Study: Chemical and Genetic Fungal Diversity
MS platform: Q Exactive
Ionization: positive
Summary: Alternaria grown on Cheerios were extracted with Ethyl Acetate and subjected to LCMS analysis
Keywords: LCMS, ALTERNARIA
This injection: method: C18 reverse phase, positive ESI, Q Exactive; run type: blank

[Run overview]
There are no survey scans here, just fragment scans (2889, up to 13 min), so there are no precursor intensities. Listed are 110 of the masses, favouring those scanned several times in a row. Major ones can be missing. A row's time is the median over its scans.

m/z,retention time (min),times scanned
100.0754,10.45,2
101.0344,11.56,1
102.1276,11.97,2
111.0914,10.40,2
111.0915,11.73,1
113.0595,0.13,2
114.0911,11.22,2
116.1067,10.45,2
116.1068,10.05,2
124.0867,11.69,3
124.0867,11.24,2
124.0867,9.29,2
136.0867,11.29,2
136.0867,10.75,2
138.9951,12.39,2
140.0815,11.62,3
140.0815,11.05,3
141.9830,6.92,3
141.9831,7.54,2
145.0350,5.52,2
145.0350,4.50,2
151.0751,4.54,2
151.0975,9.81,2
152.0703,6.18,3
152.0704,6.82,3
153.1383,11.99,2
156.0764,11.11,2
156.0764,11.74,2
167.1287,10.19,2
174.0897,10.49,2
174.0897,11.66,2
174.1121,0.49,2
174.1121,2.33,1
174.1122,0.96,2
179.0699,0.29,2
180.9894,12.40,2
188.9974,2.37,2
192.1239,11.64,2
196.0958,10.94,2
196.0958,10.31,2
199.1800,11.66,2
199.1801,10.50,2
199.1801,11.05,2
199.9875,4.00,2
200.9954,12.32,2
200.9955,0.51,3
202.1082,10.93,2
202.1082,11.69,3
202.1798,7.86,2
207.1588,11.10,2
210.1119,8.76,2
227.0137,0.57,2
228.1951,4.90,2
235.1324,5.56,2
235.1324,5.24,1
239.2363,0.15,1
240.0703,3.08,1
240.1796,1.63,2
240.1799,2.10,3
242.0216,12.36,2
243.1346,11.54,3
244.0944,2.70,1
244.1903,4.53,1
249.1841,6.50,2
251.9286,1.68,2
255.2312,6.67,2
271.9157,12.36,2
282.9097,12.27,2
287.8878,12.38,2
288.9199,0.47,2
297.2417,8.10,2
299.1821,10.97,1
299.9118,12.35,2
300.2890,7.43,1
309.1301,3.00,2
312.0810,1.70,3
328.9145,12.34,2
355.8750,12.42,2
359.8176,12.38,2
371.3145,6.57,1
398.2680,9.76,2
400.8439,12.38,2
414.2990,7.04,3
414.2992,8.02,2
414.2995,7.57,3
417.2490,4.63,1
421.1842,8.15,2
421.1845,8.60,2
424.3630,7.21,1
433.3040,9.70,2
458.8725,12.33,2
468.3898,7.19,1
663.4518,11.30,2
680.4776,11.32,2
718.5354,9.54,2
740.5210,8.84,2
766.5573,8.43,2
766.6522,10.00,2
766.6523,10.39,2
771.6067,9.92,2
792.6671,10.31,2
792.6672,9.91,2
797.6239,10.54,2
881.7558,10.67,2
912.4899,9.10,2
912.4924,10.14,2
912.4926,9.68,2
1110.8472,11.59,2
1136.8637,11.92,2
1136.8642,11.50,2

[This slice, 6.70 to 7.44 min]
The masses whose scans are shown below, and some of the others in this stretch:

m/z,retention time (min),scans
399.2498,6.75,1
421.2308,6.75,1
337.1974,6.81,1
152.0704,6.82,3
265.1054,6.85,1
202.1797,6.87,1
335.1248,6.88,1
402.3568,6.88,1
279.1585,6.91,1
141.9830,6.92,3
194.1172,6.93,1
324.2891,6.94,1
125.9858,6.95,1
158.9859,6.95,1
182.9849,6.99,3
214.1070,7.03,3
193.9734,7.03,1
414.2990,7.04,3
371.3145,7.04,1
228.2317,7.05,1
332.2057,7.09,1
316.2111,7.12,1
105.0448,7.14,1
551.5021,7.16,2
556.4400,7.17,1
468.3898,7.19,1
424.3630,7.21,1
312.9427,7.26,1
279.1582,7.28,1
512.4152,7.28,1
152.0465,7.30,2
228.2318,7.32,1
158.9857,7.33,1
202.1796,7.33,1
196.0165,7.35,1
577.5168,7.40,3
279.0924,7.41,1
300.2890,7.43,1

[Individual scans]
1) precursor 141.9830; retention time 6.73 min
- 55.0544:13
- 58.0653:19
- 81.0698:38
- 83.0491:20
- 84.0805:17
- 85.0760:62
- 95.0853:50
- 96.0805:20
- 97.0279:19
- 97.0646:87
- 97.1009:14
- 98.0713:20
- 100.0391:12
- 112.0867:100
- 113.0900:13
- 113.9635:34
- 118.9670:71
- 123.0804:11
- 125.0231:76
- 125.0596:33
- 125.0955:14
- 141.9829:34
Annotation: No formula scored well. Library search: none.

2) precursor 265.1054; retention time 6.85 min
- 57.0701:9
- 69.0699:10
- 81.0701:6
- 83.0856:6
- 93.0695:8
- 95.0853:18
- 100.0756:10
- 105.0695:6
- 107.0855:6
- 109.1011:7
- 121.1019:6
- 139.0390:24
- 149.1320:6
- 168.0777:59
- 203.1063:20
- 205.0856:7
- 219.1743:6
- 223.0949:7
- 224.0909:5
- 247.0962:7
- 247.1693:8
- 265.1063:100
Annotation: Ion C14H17O5+, likely [M+H]+ of C14H16O5; structure open. (p = 0.77).
Assigned peaks: 57.0701 C4H9+; 69.0699 C5H9+; 81.0701 C6H9+; 83.0856 C6H11+; 93.0695 C7H9+; 95.0853 C7H11+; 105.0695 C8H9+; 107.0855 C8H11+; 109.1011 C8H13+; 121.1019 C9H13+; 139.0390 C7H7O3+; 149.1320 C11H17+; 168.0777 C9H12O3+•; 203.1063 C13H15O2+ loss of CH2O3; 205.0856 C12H13O3+ loss of C2H4O2; 247.0962 C14H15O4+ loss of H2O; 265.1063 C14H17O5+ (precursor)
Chance of each structure for C14H16O5 [M+H]+: COc1cc(C(C)C2OC(=O)C=C2C)oc(=O)c1C: 29%; Infectopyrone, COc1cc(C(C)=CC(C)=CC(=O)O)oc(=O)c1C: 4%; other: 67%

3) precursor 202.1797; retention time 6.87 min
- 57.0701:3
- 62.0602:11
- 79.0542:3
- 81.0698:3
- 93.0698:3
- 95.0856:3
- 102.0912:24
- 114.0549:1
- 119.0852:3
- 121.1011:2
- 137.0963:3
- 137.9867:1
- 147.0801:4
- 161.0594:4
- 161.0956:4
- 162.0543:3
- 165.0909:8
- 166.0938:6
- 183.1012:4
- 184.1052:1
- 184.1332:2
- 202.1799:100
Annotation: [M+H]+ of C11H23NO2, probably 4-Hydroxy-1-(2-hydroxyethyl)-2,2,6,6-tetramethylpiperidine, CC1(C)CC(O)CC(C)(C)N1CCO. (p = 0.82).
Assigned peaks: 57.0701 C4H9+; 62.0602 C2H8NO+; 79.0542 C6H7+; 81.0698 C6H9+; 93.0698 C7H9+; 95.0856 C7H11+; 102.0912 C5H12NO+; 121.1011 C9H13+; 202.1799 C11H24NO2+ (precursor)
Chance of each structure for C11H23NO2 [M+H]+: 4-Hydroxy-1-(2-hydroxyethyl)-2,2,6,6-tetramethylpiperidine, CC1(C)CC(O)CC(C)(C)N1CCO: 82%; other: 18%

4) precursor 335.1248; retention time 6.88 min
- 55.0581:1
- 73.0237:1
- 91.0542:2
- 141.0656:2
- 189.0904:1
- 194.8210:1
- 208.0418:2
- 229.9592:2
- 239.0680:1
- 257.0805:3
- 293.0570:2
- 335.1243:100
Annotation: Tentatively Benzyl butyl phthalate, CCCCOC(=O)c1ccccc1C(=O)OCc1ccccc1 or a related isomer (C19H20O4, [M+Na]+).

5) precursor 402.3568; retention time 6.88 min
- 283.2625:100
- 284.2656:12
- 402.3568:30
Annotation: Likely 2-hexadecanoyloxyethyl-bis(2-hydroxyethyl)-methylazanium, CCCCCCCCCCCCCCCC(=O)OCC[N+](C)(CCO)CCO or a close isomer (C23H48NO4, [M]+). (p = 0.70).
Assigned peaks: 283.2625 C18H35O2+; 402.3568 C23H48NO4+ (precursor)

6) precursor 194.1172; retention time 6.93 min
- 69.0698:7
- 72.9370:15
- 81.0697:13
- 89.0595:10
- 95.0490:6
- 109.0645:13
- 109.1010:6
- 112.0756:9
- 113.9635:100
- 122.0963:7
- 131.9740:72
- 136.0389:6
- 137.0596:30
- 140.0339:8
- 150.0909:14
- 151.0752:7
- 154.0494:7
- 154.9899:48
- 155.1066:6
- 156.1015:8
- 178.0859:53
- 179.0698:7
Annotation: Ion C11H16NO2+, likely [M+H]+ of C11H15NO2; structure open. Some main peaks are unassigned, so the spectrum may be mixed.

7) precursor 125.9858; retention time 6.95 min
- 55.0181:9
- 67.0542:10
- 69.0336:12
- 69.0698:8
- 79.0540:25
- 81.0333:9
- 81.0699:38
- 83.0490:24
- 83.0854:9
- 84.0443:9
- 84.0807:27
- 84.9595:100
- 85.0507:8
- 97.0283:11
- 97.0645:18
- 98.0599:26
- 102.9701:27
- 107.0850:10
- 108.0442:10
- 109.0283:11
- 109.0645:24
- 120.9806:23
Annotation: No formula scored well. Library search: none.

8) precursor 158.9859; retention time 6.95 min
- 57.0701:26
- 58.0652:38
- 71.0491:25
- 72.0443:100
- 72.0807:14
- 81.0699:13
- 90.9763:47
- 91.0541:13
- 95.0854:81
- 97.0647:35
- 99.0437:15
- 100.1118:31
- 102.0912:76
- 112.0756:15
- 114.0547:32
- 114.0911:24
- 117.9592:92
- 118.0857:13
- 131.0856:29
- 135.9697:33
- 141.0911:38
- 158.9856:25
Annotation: No formula scored well. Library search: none.

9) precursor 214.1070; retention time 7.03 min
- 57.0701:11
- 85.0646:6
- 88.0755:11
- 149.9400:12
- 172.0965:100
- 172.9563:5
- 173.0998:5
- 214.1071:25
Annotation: Ion C10H16NO4+, likely [M+H]+ of C10H15NO4; structure open. (p = 0.86).
Assigned peaks: 57.0701 C4H9+; 85.0646 C5H9O+; 88.0755 C4H10NO+; 172.0965 C8H14NO3+ loss of C2H2O; 214.1071 C10H16NO4+ (precursor)

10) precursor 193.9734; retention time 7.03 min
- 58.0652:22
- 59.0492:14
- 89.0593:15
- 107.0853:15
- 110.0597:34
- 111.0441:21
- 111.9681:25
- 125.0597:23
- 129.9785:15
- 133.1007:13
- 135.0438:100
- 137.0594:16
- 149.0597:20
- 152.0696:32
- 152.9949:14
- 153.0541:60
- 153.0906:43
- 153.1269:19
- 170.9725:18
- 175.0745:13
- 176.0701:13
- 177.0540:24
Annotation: No formula scored well. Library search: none.

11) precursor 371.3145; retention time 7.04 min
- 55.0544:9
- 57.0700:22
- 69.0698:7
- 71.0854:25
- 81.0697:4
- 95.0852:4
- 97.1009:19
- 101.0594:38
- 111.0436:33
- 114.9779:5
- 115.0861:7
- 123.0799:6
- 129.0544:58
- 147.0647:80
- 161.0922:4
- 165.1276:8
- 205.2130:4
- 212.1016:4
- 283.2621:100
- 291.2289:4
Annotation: [M+H]+ of C22H42O4, probably Di(2-ethylhexyl) adipate, CCCCC(CC)COC(=O)CCCCC(=O)OCC(CC)CCCC. (p = 0.84). Class: Fatty Acyls.
Assigned peaks: 55.0544 C4H7+; 57.0700 C4H9+; 69.0698 C5H9+; 71.0854 C5H11+; 81.0697 C6H9+; 95.0852 C7H11+; 97.1009 C7H13+; 101.0594 C5H9O2+; 111.0436 C6H7O2+; 123.0799 C8H11O+; 129.0544 C6H9O3+; 147.0647 C6H11O4+; 165.1276 C11H17O+; 283.2621 C18H35O2+ loss of C4H8O2
Chance of each structure for C22H42O4 [M+H]+: Di(2-ethylhexyl) adipate, CCCCC(CC)COC(=O)CCCCC(=O)OCC(CC)CCCC: 84%; other: 16%

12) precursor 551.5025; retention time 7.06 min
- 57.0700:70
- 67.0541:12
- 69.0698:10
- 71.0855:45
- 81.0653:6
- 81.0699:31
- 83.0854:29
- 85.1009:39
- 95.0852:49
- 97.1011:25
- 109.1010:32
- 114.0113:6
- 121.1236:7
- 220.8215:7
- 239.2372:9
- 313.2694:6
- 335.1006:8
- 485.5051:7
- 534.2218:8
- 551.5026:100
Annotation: Tentative composition C35H67O4+.
Assigned peaks: 57.0700 C4H9+; 67.0541 C5H7+; 69.0698 C5H9+; 71.0855 C5H11+; 81.0699 C6H9+; 83.0854 C6H11+; 85.1009 C6H13+; 95.0852 C7H11+; 97.1011 C7H13+; 109.1010 C8H13+; 239.2372 C16H31O+; 551.5026 C35H67O4+ (precursor)

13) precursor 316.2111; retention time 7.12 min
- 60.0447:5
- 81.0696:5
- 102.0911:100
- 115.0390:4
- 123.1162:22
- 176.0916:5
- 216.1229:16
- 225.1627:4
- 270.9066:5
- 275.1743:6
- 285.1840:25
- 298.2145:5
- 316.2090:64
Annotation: Candidate ion formulas, none certain: C16H30NO5+ 0.74. The first would be C16H29NO5 as [M+H]+. Under C16H30NO5+: peaks explained: 216.1229 C10H18NO4+, 176.0916 C7H14NO4+, 123.1162 C9H15+, 115.0390 C5H7O3+, 102.0911 C5H12NO+, 81.0696 C6H9+, 60.0447 C2H6NO+. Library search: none.

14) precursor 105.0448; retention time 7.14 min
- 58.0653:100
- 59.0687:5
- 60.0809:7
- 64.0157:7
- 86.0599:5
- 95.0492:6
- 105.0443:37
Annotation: No formula scored well. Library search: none.

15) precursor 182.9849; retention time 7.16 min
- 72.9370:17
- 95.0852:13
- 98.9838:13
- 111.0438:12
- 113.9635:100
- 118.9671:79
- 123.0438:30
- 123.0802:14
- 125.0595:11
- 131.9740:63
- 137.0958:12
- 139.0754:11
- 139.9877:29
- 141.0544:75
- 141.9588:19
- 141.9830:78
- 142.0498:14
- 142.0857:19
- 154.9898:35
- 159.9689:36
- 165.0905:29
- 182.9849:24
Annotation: Likely inorganic or metal-containing ion. A better scan would help confirm this. (p = 0.78)

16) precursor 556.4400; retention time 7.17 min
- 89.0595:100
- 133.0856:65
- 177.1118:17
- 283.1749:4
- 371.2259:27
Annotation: Likely Octaethylene glycol monododecyl ether, CCCCCCCCCCCCOCCOCCOCCOCCOCCOCCOCCOCCO or a close isomer (C28H58O9, [M+NH4]+). (p = 0.74). Class: Organooxygen compounds.
Assigned peaks: 89.0595 C4H9O2+; 133.0856 C6H13O3+; 177.1118 C8H17O4+; 283.1749 C12H27O7+; 371.2259 C16H35O9+

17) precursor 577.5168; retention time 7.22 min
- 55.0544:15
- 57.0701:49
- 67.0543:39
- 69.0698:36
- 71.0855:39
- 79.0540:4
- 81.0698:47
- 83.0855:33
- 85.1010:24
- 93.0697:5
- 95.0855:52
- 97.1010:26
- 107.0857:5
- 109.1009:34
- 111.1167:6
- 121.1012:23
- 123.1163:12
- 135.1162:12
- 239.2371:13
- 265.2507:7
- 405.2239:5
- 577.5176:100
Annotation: Tentative composition C37H69O4+.
Assigned peaks: 55.0544 C4H7+; 57.0701 C4H9+; 67.0543 C5H7+; 69.0698 C5H9+; 71.0855 C5H11+; 79.0540 C6H7+; 81.0698 C6H9+; 83.0855 C6H11+; 85.1010 C6H13+; 93.0697 C7H9+; 95.0855 C7H11+; 97.1010 C7H13+; 107.0857 C8H11+; 109.1009 C8H13+; 111.1167 C8H15+; 121.1012 C9H13+; 123.1163 C9H15+; 135.1162 C10H15+; 239.2371 C16H31O+; 577.5176 C37H69O4+ (precursor)

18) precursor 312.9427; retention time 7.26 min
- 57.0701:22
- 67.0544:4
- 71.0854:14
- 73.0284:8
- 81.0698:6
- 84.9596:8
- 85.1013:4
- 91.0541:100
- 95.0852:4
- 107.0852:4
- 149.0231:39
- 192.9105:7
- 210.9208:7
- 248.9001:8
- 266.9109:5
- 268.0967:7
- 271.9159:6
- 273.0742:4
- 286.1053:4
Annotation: Fragments with one fitting formula: 91.0541 C7H7+, 81.0698 C6H9+, 73.0284 C3H5O2+, 71.0854 C5H11+, 57.0701 C4H9+. Possible markers: 91.0541 (benzyl or tropylium). No formula scored well. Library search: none.

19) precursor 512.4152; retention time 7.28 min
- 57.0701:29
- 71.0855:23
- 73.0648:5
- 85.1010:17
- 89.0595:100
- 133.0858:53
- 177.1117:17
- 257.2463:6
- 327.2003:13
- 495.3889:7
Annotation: Tentatively Dodecylheptaglycol, CCCCCCCCCCCCOCCOCCOCCOCCOCCOCCOCCO or a related isomer (C26H54O8, [M+NH4]+). (p = 0.52). Class: Organooxygen compounds.
Assigned peaks: 57.0701 C4H9+; 71.0855 C5H11+; 73.0648 C4H9O+; 85.1010 C6H13+; 89.0595 C4H9O2+; 133.0858 C6H13O3+; 177.1117 C8H17O4+; 257.2463 C16H33O2+; 327.2003 C14H31O8+; 495.3889 C26H55O8+ loss of NH3

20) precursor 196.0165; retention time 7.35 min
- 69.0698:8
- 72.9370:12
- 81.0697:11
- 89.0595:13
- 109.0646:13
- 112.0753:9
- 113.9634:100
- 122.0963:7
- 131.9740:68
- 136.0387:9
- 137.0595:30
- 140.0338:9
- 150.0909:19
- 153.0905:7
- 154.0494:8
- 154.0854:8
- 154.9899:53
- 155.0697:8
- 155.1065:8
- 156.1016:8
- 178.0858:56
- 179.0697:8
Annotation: No formula scored well. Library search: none.

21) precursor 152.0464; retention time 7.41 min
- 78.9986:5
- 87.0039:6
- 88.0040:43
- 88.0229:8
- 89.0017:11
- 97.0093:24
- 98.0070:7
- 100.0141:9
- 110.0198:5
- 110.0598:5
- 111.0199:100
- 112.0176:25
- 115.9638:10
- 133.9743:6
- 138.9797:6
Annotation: Tentative composition C6H11KNO+. This ion alone may not settle the call. Some main peaks are unassigned, so the spectrum may be mixed.

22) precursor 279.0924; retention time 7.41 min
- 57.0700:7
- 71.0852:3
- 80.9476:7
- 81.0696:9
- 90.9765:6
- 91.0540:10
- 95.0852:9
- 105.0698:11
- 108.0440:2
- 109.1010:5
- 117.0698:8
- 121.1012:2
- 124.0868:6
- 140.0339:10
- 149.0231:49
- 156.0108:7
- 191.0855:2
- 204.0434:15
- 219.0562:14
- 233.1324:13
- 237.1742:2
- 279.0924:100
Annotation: Tentative composition C18H16OP+. This spectrum alone may not be enough to confirm it.

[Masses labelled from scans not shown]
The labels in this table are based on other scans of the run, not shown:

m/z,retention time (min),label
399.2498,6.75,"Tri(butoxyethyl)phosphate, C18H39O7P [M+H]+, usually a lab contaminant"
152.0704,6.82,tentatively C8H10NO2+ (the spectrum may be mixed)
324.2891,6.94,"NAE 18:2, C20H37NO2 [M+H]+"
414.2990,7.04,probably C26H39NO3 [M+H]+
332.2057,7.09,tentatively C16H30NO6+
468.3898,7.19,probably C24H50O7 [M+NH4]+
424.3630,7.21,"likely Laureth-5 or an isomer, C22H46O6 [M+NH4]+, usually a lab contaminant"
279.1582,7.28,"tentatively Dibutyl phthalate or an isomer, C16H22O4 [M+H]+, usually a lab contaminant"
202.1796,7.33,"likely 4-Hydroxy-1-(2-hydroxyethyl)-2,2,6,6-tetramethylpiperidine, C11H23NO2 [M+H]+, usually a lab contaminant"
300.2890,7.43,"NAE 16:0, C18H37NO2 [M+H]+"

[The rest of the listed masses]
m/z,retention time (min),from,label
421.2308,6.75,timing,"probably [M+Na]+ of the molecule that gives 399.2498 (Tri(butoxyethyl)phosphate), usually a lab contaminant"
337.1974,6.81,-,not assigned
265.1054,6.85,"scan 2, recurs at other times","probably C14H16O5 [M+H]+ (perhaps background, or a peak's tail)"
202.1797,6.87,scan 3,"likely 4-Hydroxy-1-(2-hydroxyethyl)-2,2,6,6-tetramethylpiperidine, C11H23NO2 [M+H]+, usually a lab contaminant"
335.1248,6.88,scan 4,"tentatively Benzyl butyl phthalate or an isomer, C19H20O4 [M+Na]+, usually a lab contaminant"
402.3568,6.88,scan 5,"likely 2-hexadecanoyloxyethyl-bis(2-hydroxyethyl)-methylazanium or an isomer, C23H48NO4 [M]+, usually a lab contaminant"
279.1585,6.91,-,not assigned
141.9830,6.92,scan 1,not assigned
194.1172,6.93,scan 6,probably C11H15NO2 [M+H]+ (the spectrum may be mixed)
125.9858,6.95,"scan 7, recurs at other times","not assigned (perhaps background, or a peak's tail)"
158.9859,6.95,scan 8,not assigned
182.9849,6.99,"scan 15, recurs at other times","probably an inorganic or metal-containing ion (perhaps background, or a peak's tail)"
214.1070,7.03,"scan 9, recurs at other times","probably C10H15NO4 [M+H]+ (perhaps background, or a peak's tail)"
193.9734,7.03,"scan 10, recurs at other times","not assigned (perhaps background, or a peak's tail)"
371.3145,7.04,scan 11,"likely Di(2-ethylhexyl) adipate, C22H42O4 [M+H]+, usually a lab contaminant"
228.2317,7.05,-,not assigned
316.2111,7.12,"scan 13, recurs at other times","not assigned (perhaps background, or a peak's tail)"
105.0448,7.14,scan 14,not assigned
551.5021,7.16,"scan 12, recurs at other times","tentatively C35H67O4+ (perhaps background, or a peak's tail)"
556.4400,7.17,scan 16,"likely Octaethylene glycol monododecyl ether or an isomer, C28H58O9 [M+NH4]+, usually a lab contaminant"
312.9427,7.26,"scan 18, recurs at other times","not assigned (perhaps background, or a peak's tail)"
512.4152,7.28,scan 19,"tentatively Dodecylheptaglycol or an isomer, C26H54O8 [M+NH4]+, usually a lab contaminant"
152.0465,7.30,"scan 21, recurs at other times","tentatively C6H11KNO+ (the spectrum may be mixed) (perhaps background, or a peak's tail)"
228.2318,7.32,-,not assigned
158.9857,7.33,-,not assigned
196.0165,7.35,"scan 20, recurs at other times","not assigned (perhaps background, or a peak's tail)"
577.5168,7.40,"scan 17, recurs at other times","tentatively C37H69O4+ (perhaps background, or a peak's tail)"
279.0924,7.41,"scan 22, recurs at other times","tentatively C18H16OP+ (perhaps background, or a peak's tail)"

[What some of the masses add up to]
- At 6.75 min, 2 masses probably come from one molecule, Tri(butoxyethyl)phosphate (C18H39O7P), usually a lab contaminant: 399.2498 [M+H]+ and 421.2308 [M+Na]+.